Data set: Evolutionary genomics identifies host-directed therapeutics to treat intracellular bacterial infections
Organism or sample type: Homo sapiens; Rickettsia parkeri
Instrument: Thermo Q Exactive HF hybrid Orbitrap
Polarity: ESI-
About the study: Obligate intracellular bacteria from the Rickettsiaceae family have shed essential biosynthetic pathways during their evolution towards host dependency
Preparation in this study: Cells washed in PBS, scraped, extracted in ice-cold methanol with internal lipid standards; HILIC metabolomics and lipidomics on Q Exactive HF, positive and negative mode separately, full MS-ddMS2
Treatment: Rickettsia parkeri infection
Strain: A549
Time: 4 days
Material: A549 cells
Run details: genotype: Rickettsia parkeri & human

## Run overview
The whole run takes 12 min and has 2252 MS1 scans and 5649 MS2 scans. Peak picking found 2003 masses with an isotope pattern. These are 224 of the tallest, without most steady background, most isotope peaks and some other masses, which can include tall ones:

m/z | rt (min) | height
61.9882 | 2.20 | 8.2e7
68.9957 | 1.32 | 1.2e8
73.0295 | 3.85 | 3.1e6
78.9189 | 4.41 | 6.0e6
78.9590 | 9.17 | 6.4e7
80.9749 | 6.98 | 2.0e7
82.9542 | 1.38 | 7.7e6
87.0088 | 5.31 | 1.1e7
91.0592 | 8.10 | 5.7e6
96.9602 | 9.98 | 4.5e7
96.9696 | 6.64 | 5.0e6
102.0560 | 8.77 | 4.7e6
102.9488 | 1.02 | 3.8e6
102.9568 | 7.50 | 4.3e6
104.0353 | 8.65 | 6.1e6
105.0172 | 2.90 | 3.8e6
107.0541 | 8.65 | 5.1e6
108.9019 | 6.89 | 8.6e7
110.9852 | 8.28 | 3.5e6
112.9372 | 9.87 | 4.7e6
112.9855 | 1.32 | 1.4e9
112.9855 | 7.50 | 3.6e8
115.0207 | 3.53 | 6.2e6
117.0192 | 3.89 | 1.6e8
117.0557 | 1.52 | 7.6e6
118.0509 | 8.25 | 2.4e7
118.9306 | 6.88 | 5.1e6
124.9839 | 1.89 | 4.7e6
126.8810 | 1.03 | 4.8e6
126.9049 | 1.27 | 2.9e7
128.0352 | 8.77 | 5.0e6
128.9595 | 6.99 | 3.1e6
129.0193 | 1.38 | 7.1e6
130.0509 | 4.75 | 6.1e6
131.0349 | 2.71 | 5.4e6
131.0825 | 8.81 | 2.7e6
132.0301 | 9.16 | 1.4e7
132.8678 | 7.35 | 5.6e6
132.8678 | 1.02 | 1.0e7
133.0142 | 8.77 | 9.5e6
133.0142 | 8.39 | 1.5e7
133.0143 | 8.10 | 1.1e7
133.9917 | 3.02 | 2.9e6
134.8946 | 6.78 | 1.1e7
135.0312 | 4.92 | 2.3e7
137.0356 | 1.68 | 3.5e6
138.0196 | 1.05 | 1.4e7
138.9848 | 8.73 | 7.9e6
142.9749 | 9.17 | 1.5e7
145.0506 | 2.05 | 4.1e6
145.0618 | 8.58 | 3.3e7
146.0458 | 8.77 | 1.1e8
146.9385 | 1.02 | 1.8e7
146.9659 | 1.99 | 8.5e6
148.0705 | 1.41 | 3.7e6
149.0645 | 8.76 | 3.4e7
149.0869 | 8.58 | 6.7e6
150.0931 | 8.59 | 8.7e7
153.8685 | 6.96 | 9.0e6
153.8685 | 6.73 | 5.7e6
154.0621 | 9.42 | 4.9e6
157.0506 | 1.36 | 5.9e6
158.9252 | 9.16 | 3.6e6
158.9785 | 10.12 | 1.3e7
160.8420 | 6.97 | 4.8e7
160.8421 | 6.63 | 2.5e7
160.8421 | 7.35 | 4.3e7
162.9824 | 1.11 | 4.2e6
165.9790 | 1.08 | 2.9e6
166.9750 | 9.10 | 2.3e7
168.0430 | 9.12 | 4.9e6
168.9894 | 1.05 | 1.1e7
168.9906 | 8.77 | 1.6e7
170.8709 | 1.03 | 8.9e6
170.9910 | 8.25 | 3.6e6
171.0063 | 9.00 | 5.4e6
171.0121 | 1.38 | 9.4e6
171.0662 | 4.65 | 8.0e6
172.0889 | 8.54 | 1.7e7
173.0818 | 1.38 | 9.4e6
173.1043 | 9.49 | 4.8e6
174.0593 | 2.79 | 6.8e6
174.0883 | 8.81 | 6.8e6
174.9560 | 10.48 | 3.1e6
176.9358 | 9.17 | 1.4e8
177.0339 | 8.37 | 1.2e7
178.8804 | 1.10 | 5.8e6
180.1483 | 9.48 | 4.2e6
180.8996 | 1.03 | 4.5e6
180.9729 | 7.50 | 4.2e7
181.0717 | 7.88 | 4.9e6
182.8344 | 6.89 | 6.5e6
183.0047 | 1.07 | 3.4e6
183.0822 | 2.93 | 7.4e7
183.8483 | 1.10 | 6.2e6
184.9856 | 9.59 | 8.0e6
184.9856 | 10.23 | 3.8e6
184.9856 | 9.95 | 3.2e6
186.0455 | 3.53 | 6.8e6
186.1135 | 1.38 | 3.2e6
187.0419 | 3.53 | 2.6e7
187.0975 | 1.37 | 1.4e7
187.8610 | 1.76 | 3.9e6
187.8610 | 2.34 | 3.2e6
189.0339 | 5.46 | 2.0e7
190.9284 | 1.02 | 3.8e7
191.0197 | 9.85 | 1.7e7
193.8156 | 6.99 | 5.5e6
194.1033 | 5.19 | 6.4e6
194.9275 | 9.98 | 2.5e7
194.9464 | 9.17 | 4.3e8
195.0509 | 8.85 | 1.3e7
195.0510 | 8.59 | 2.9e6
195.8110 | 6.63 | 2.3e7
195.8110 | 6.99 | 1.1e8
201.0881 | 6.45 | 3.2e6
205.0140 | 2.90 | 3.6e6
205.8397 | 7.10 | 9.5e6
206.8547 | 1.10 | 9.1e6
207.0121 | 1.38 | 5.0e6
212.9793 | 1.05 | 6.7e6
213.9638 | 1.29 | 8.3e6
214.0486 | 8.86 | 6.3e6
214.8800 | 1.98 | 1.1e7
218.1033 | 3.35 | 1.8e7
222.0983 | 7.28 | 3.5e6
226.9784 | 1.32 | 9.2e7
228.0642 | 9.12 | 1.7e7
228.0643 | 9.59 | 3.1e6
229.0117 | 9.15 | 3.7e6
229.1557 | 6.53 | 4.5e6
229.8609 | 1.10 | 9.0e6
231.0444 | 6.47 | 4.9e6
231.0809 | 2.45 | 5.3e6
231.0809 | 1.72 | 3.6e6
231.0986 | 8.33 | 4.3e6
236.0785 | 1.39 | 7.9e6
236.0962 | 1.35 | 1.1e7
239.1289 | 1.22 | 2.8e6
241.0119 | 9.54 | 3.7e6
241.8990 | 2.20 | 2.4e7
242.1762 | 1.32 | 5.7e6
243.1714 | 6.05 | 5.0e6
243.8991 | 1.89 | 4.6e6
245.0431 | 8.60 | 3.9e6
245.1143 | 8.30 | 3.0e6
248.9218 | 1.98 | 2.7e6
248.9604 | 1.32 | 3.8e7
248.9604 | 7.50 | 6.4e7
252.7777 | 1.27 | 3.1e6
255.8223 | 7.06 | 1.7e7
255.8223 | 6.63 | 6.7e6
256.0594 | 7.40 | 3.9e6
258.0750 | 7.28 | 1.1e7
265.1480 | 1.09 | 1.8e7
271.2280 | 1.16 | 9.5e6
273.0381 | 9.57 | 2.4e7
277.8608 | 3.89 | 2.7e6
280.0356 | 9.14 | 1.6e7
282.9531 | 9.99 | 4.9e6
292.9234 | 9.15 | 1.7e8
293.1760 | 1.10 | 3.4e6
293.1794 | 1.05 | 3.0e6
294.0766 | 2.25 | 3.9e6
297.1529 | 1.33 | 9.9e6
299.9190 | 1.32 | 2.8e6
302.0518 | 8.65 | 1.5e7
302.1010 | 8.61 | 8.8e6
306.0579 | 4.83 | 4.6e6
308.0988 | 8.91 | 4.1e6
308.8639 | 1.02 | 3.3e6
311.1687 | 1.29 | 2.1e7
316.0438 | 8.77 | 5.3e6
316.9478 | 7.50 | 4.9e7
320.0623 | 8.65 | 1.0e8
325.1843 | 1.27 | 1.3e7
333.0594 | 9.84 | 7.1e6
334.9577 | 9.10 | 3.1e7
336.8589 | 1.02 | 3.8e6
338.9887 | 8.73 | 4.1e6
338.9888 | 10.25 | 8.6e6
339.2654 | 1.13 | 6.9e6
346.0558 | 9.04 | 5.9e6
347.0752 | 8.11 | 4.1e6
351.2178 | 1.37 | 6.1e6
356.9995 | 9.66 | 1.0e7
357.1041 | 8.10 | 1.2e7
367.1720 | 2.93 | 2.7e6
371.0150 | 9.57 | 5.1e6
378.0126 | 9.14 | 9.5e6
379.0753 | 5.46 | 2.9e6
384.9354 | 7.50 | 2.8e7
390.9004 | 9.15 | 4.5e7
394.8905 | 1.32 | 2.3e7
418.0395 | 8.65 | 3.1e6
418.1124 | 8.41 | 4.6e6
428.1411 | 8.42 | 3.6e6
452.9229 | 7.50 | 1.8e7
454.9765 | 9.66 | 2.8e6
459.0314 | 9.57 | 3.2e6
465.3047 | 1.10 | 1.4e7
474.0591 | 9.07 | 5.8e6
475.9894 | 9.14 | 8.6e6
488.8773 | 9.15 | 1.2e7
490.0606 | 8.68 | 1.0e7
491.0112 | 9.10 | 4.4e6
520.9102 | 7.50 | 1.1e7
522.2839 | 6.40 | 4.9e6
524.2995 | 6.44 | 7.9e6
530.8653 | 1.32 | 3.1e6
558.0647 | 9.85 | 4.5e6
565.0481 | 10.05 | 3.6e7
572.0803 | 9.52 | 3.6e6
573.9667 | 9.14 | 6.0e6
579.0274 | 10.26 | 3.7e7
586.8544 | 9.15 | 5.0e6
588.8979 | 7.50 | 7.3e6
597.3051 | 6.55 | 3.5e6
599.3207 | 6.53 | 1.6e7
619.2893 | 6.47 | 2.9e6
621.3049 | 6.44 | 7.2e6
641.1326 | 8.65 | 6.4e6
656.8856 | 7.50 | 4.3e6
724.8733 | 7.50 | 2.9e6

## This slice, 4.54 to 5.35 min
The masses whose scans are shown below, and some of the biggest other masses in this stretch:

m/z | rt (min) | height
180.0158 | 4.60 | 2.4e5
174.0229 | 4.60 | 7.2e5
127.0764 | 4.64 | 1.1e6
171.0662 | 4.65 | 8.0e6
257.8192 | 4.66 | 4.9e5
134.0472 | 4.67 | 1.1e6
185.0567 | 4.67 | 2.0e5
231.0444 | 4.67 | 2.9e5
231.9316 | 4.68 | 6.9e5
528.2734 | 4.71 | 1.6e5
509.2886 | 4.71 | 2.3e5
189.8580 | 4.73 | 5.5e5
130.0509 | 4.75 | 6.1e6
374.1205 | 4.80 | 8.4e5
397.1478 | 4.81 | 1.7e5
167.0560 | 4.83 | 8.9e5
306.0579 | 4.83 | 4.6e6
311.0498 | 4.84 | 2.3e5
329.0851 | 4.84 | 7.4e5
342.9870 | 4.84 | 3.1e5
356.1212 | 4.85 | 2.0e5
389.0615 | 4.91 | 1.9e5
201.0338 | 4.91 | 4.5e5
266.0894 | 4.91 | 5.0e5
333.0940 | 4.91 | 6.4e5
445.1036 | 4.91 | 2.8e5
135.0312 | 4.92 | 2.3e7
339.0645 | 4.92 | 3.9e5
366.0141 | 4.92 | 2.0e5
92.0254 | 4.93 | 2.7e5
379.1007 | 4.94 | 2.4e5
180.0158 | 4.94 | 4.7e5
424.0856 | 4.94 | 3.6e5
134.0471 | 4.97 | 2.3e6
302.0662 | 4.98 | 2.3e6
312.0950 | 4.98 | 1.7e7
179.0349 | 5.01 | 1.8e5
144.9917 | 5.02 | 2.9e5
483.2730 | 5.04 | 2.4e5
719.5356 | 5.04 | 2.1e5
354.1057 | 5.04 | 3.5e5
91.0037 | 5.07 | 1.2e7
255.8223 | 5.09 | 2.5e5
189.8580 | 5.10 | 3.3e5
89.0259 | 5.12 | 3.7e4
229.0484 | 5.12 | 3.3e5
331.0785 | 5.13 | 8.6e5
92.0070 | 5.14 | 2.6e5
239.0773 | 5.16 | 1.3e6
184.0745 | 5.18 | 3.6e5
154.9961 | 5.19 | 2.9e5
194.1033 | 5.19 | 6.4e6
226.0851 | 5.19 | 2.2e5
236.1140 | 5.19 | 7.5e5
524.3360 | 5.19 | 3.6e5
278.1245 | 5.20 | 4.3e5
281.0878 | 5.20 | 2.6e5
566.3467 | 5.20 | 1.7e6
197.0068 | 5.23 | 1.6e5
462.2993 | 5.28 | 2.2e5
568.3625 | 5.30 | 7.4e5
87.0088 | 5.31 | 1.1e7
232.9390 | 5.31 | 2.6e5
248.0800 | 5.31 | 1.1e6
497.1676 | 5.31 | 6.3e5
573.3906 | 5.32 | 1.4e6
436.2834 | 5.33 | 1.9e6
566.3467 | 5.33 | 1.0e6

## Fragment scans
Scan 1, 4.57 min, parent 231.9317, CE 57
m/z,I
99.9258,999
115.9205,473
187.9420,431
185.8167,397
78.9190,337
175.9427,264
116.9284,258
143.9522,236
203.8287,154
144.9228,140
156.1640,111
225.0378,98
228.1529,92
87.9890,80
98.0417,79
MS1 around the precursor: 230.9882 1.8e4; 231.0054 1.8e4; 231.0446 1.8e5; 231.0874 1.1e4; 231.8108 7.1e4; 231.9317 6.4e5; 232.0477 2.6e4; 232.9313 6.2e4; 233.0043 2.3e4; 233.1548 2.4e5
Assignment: Reads as inorganic or metal-containing ion. Estimated probability 0.80.

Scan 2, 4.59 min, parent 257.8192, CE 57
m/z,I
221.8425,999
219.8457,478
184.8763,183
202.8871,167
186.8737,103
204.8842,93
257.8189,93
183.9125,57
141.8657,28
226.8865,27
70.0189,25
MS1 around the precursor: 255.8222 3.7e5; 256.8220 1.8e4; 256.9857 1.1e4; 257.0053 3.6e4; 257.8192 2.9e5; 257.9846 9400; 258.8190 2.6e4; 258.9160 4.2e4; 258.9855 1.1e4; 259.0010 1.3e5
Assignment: Reads as inorganic or metal-containing ion. Estimated probability 0.80.

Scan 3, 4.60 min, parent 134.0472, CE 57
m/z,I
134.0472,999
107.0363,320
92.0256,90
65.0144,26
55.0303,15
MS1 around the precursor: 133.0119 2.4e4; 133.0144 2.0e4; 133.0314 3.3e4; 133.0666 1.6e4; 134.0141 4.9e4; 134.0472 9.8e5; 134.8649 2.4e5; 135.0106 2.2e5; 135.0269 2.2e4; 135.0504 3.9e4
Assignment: [M-H]- of C5H5N5, probably Adenine, Nc1nc[nH]c2ncnc1-2. Estimated probability 0.76.
Peak assignments: 65.0144: C3HN2- loss of C2H3N3; 92.0256: C4H2N3- loss of CH2N2; 107.0363: C4H3N4- loss of HCN; 134.0472: C5H4N5- precursor
Possible structures for C5H5N5 [M-H]- (probability): 0.76 Adenine, Nc1nc[nH]c2ncnc1-2; 0.24 none of these

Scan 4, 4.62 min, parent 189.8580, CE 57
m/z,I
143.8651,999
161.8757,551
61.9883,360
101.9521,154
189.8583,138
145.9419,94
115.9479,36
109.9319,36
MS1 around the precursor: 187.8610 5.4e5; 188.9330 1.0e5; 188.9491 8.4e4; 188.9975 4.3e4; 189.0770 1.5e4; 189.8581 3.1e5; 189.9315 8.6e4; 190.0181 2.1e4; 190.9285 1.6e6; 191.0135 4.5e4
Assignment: Reads as inorganic or metal-containing ion. This scan alone may not settle the call. Estimated probability 0.78.

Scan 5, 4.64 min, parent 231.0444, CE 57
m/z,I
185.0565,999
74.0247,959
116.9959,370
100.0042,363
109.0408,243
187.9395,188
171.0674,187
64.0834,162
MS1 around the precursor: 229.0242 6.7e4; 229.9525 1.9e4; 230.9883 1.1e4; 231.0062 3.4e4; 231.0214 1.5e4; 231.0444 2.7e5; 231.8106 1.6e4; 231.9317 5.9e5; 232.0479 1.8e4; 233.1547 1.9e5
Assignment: Likely formula C8H12N2O4S ([M-H]-, ion C8H11N2O4S-). Estimated probability 0.81. Class: Carboxylic acids and derivatives.
Peak assignments: 74.0247: C2H4NO2-; 100.0042: C3H2NO3-; 109.0408: C5H5N2O-; 185.0565: C7H9N2O4- loss of CH2S
Possible structures for C8H12N2O4S [M-H]- (probability): 0.22 2-[(3-acetyl-1,3-thiazolidine-4-carbonyl)amino]acetic acid, CC(=O)N1CSCC1C(=O)NCC(=O)O; 0.78 none of these

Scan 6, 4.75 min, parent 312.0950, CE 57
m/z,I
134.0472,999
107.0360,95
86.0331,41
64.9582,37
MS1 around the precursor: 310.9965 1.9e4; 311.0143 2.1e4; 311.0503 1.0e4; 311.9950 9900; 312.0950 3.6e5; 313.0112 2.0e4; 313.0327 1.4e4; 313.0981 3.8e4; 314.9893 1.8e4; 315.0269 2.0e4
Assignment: Composition C11H14N5O6-; not identified further. Estimated probability 1.00.
Peak assignments: 107.0360: C4H3N4-; 134.0472: C5H4N5-

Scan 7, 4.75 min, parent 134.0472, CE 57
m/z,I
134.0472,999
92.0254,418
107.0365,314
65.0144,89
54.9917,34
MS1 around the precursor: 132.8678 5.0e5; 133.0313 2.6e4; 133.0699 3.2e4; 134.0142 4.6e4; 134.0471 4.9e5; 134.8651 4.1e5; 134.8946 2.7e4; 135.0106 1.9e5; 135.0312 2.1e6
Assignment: Appears at about the same time as scan 6, which has this ion among its fragments, so it may be a piece formed before the scan. Going by this scan only: Composition C5H4N5-; not identified further. Estimated probability 1.00. Class: Imidazopyrimidines.
Peak assignments: 65.0144: C3HN2- loss of C2H3N3; 92.0254: C4H2N3- loss of CH2N2; 107.0365: C4H3N4- loss of HCN; 134.0472: C5H4N5- precursor

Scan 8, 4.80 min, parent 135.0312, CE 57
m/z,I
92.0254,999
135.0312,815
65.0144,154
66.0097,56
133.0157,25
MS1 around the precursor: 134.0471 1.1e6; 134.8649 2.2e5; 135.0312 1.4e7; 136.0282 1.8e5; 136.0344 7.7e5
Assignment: Composition C5H3N4O-; not identified further. Estimated probability 1.00. Class: Imidazopyrimidines.
Peak assignments: 65.0144: C3HN2- loss of C2H2N2O; 92.0254: C4H2N3- loss of HNCO; 135.0312: C5H3N4O- precursor

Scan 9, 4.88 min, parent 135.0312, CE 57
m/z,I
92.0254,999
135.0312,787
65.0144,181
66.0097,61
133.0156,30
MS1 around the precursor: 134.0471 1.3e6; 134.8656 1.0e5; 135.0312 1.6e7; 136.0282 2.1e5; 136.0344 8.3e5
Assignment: Composition C5H3N4O-; not identified further. Estimated probability 1.00. Class: Imidazopyrimidines.
Peak assignments: 65.0144: C3HN2- loss of C2H2N2O; 92.0254: C4H2N3- loss of HNCO; 135.0312: C5H3N4O- precursor

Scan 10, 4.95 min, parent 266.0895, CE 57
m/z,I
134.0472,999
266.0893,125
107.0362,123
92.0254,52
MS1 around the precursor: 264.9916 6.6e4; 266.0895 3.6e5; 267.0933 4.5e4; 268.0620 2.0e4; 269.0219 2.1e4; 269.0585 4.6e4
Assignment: This mass peaks at the same time as that of scan 6, and the two masses fit one molecule, C10H13N5O4, as [M+HCOO]- there and [M-H]- here. [M-H]- of C10H13N5O4, probably Adenosine, Nc1ncnc2c1ncn2C1OC(CO)C(O)C1O. Estimated probability 0.78.
Peak assignments: 92.0254: C4H2N3-; 107.0362: C4H3N4-; 134.0472: C5H4N5- deprotonated adenine; 266.0893: C10H12N5O4- precursor
Possible structures for C10H13N5O4 [M-H]- (probability): 0.78 Adenosine, Nc1ncnc2c1ncn2C1OC(CO)C(O)C1O; 0.22 none of these

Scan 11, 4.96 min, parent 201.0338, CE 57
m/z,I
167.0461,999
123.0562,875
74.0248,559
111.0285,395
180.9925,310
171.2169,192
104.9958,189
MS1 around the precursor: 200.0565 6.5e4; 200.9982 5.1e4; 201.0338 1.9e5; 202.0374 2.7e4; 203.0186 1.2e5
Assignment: Composition C7H9N2O3S-; not identified further. Estimated probability 0.94. Class: Carboxylic acids and derivatives.
Peak assignments: 74.0248: C2H4NO2-; 123.0562: C6H7N2O- loss of CH2O2S; 167.0461: C7H7N2O3- loss of H2S

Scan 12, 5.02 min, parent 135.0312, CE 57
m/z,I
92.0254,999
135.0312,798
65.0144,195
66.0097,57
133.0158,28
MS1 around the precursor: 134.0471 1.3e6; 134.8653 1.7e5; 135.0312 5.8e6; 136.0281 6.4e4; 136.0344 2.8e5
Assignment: Composition C5H3N4O-; not identified further. Estimated probability 1.00. Class: Imidazopyrimidines.
Peak assignments: 65.0144: C3HN2- loss of C2H2N2O; 92.0254: C4H2N3- loss of HNCO; 135.0312: C5H3N4O- precursor

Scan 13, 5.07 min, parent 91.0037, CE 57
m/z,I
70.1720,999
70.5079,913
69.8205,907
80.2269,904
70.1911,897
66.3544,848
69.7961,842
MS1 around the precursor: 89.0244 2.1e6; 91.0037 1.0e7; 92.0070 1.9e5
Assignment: Best ion formula, uncertain: C2H3O4-. This scan alone may not settle the call. Much of the strong signal is not assigned to this ion.

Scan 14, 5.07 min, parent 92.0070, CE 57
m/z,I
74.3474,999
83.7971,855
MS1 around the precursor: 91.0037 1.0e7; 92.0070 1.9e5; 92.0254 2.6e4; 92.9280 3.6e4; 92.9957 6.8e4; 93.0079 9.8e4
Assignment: Best ion formula, uncertain: C2H3O4-. What was isolated is the M+1 isotope of that ion.

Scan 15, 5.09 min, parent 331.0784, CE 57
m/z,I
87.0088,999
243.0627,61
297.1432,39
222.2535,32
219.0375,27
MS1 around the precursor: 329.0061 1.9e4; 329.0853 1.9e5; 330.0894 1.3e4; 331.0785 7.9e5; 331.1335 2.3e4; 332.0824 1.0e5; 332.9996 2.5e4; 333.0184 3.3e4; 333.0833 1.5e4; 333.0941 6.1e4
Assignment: Best ion formula, uncertain: C12H15N2O9-. Estimated probability 0.72.
Peak assignments: 87.0088: C3H3O3-; 243.0627: C9H11N2O6- loss of C3H4O3

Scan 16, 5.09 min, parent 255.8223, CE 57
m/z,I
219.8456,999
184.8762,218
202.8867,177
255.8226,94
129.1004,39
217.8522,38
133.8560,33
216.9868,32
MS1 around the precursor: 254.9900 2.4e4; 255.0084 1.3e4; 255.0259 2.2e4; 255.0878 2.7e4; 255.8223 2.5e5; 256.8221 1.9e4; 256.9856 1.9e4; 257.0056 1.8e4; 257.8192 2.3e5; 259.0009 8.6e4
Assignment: Reads as inorganic or metal-containing ion. Estimated probability 0.80.

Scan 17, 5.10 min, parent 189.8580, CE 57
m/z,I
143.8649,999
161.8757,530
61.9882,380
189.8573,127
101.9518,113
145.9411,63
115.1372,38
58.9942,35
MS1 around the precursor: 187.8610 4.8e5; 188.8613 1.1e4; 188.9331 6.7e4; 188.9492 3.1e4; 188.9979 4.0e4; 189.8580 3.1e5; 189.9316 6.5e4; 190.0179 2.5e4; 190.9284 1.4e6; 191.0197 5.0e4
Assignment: Reads as inorganic or metal-containing ion. This scan alone may not settle the call. Estimated probability 0.78.

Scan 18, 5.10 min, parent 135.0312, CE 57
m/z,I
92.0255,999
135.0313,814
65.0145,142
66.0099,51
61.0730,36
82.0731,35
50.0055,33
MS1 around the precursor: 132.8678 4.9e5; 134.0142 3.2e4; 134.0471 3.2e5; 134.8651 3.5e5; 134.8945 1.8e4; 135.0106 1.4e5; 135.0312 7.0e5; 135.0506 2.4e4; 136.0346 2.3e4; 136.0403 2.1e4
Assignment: Composition C5H3N4O-; not identified further. Estimated probability 1.00. Class: Imidazopyrimidines.
Peak assignments: 65.0145: C3HN2- loss of C2H2N2O; 92.0255: C4H2N3- loss of HNCO; 135.0313: C5H3N4O- precursor

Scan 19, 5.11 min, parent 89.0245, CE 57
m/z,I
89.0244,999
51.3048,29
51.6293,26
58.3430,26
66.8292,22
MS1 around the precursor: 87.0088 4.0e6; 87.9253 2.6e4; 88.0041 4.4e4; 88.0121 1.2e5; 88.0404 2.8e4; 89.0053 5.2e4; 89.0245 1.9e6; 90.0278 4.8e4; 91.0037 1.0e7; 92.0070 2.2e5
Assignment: Composition C3H5O3-; not identified further. This scan alone may not settle the call.

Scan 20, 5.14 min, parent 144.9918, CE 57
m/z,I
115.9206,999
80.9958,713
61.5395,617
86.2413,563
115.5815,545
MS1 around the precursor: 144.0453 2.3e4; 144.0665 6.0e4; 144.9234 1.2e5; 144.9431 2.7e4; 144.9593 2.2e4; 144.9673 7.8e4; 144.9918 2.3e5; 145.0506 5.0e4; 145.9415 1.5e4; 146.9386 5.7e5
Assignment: Best ion formula, uncertain: C3HF4O2-. Much of the strong signal is not assigned to this ion. The spectrum may be mixed.

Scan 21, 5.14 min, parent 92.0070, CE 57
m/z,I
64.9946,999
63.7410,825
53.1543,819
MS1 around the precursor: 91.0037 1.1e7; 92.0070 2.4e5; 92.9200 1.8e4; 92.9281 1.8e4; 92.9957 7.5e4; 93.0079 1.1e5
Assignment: Best ion formula, uncertain: C2H3O4-. What was isolated is the M+1 isotope of that ion.

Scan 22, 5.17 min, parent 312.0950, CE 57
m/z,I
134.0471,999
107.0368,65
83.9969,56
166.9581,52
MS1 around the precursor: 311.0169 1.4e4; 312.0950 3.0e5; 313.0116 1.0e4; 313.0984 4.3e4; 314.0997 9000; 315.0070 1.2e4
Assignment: This mass peaks at the same time as that of scan 10, and together they fit one molecule, C10H13N5O4, as [M-H]- there and [M+HCOO]- here. The ion is then C11H14N5O6-.
Peak assignments: 107.0368: C4H3N4-; 134.0471: C5H4N5-

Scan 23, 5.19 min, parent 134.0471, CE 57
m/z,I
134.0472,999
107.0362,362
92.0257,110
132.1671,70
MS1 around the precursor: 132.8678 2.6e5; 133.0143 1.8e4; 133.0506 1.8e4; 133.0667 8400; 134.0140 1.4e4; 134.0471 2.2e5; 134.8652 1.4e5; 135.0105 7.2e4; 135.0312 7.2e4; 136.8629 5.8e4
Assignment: This mass peaks at the same time as that of scan 6, whose fragments include this mass, so it may be a piece broken off in the ion source. Without that clue: Composition C5H4N5-; not identified further. Estimated probability 1.00.
Peak assignments: 92.0257: C4H2N3- loss of CH2N2; 107.0362: C4H3N4- loss of HCN; 134.0472: C5H4N5- precursor

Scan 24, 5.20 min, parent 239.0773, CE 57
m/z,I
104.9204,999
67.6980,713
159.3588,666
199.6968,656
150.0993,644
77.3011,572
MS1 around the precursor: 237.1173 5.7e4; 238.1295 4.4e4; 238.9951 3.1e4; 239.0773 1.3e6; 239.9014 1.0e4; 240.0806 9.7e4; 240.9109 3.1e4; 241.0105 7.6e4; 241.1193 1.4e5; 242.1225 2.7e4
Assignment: Best ion formula, uncertain: C8H15O8-. This scan alone may not settle the call. Much of the strong signal is not assigned to this ion.

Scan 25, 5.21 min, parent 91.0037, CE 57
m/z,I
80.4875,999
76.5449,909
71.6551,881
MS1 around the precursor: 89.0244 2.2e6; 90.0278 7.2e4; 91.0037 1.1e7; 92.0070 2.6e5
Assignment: Best ion formula, uncertain: C2H3O4-. This scan alone may not settle the call. Much of the strong signal is not assigned to this ion.

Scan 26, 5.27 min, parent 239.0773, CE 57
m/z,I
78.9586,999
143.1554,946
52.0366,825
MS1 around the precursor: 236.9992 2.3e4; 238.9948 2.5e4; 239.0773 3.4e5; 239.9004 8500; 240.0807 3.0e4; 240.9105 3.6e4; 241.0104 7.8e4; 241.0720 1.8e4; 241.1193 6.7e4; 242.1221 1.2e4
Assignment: Best ion formula, uncertain: C8H15O8-. Much of the strong signal is not assigned to this ion.

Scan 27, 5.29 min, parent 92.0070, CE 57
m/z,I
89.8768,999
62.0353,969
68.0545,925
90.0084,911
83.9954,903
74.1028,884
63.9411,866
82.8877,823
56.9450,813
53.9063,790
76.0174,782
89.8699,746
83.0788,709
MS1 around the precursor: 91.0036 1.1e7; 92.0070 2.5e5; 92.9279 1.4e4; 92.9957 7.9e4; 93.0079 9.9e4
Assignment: Best ion formula, uncertain: C2H3O4-. What was isolated is the M+1 isotope of that ion.

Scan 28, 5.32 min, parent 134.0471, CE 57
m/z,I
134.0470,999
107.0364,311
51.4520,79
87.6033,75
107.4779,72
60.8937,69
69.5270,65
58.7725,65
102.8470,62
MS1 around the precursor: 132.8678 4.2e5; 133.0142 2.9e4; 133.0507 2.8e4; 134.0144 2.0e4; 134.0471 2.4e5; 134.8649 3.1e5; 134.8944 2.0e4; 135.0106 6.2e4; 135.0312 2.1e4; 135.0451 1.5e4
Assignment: This mass peaks at the same time as that of scan 6, whose fragments include this mass, so it may be a piece broken off in the ion source. Without that clue: Composition C5H4N5-; not identified further. This scan alone may not settle the call.

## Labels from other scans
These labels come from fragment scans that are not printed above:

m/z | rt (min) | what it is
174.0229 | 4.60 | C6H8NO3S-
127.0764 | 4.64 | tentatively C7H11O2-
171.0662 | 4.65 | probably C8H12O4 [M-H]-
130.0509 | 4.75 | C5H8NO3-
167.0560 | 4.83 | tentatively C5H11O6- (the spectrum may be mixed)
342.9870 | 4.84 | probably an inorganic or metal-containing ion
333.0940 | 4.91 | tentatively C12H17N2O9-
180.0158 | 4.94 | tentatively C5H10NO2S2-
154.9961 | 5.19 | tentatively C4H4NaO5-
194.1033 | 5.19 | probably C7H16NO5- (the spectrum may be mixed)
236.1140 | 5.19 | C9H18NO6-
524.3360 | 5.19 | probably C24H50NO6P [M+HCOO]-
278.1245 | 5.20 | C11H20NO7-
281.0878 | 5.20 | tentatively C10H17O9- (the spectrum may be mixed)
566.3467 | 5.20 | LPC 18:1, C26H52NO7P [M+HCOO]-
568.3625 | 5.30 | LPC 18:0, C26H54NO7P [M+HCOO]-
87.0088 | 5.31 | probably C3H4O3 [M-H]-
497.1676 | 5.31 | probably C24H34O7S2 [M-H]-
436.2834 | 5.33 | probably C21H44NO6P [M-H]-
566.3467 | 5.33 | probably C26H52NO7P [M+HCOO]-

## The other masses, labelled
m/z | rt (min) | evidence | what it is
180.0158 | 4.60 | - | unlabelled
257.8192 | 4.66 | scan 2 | probably an inorganic or metal-containing ion
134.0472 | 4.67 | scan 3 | likely Adenine, C5H5N5 [M-H]-
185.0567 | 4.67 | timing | probably an in-source fragment of the molecule that gives 231.0444 (C8H12N2O4S)
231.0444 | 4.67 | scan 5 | probably C8H12N2O4S [M-H]-
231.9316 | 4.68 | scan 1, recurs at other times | probably an inorganic or metal-containing ion (perhaps background, or a peak's tail)
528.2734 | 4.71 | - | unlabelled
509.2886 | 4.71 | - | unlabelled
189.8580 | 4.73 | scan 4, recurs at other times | probably an inorganic or metal-containing ion (perhaps background, or a peak's tail)
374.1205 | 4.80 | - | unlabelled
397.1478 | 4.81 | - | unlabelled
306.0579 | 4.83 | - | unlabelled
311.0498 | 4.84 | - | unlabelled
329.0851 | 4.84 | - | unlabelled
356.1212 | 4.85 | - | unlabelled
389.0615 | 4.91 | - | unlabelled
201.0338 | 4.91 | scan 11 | C7H9N2O3S-
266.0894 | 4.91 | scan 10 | likely Adenosine, C10H13N5O4 [M-H]-
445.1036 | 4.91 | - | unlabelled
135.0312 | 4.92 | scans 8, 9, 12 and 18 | C5H3N4O-
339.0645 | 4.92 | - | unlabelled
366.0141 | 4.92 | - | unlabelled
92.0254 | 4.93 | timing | probably an in-source fragment of the molecule that gives 135.0312 (C5H3N4O-)
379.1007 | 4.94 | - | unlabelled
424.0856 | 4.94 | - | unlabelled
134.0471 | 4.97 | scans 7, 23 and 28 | C5H4N5-
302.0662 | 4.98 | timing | probably [M+Cl]- of the molecule that gives 266.0894 (likely Adenosine)
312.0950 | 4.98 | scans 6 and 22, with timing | probably [M+HCOO]- of the molecule that gives 266.0894 (likely Adenosine)
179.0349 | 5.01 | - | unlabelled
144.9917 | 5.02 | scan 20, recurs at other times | tentatively C3HF4O2- (the spectrum may be mixed) (perhaps background, or a peak's tail)
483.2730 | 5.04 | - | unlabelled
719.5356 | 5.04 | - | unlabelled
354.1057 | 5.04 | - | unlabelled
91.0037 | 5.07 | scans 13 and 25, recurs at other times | tentatively C2H3O4- (the spectrum may be mixed) (perhaps background, or a peak's tail)
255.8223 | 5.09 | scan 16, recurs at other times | probably an inorganic or metal-containing ion (perhaps background, or a peak's tail)
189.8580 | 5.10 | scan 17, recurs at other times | probably an inorganic or metal-containing ion (perhaps background, or a peak's tail)
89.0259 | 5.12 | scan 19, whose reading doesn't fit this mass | unlabelled
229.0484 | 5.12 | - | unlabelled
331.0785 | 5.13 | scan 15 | tentatively C12H15N2O9-
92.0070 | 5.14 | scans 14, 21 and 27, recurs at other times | perhaps an isotope peak of C2H3O4- (perhaps background, or a peak's tail)
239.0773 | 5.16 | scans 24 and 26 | tentatively C8H15O8- (the spectrum may be mixed)
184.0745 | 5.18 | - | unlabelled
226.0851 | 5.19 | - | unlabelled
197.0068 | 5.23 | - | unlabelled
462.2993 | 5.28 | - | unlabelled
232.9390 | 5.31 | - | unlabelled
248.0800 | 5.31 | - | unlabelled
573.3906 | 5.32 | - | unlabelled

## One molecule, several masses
- At 4.67 min, 2 masses probably come from one molecule, C8H12N2O4S: 231.0444 [M-H]- and 185.0567 fragment.
- At 4.91 min, 3 masses probably come from one molecule, likely Adenosine (C10H13N5O4): 266.0894 [M-H]-, 312.0950 [M+HCOO]- and 302.0662 [M+Cl]-.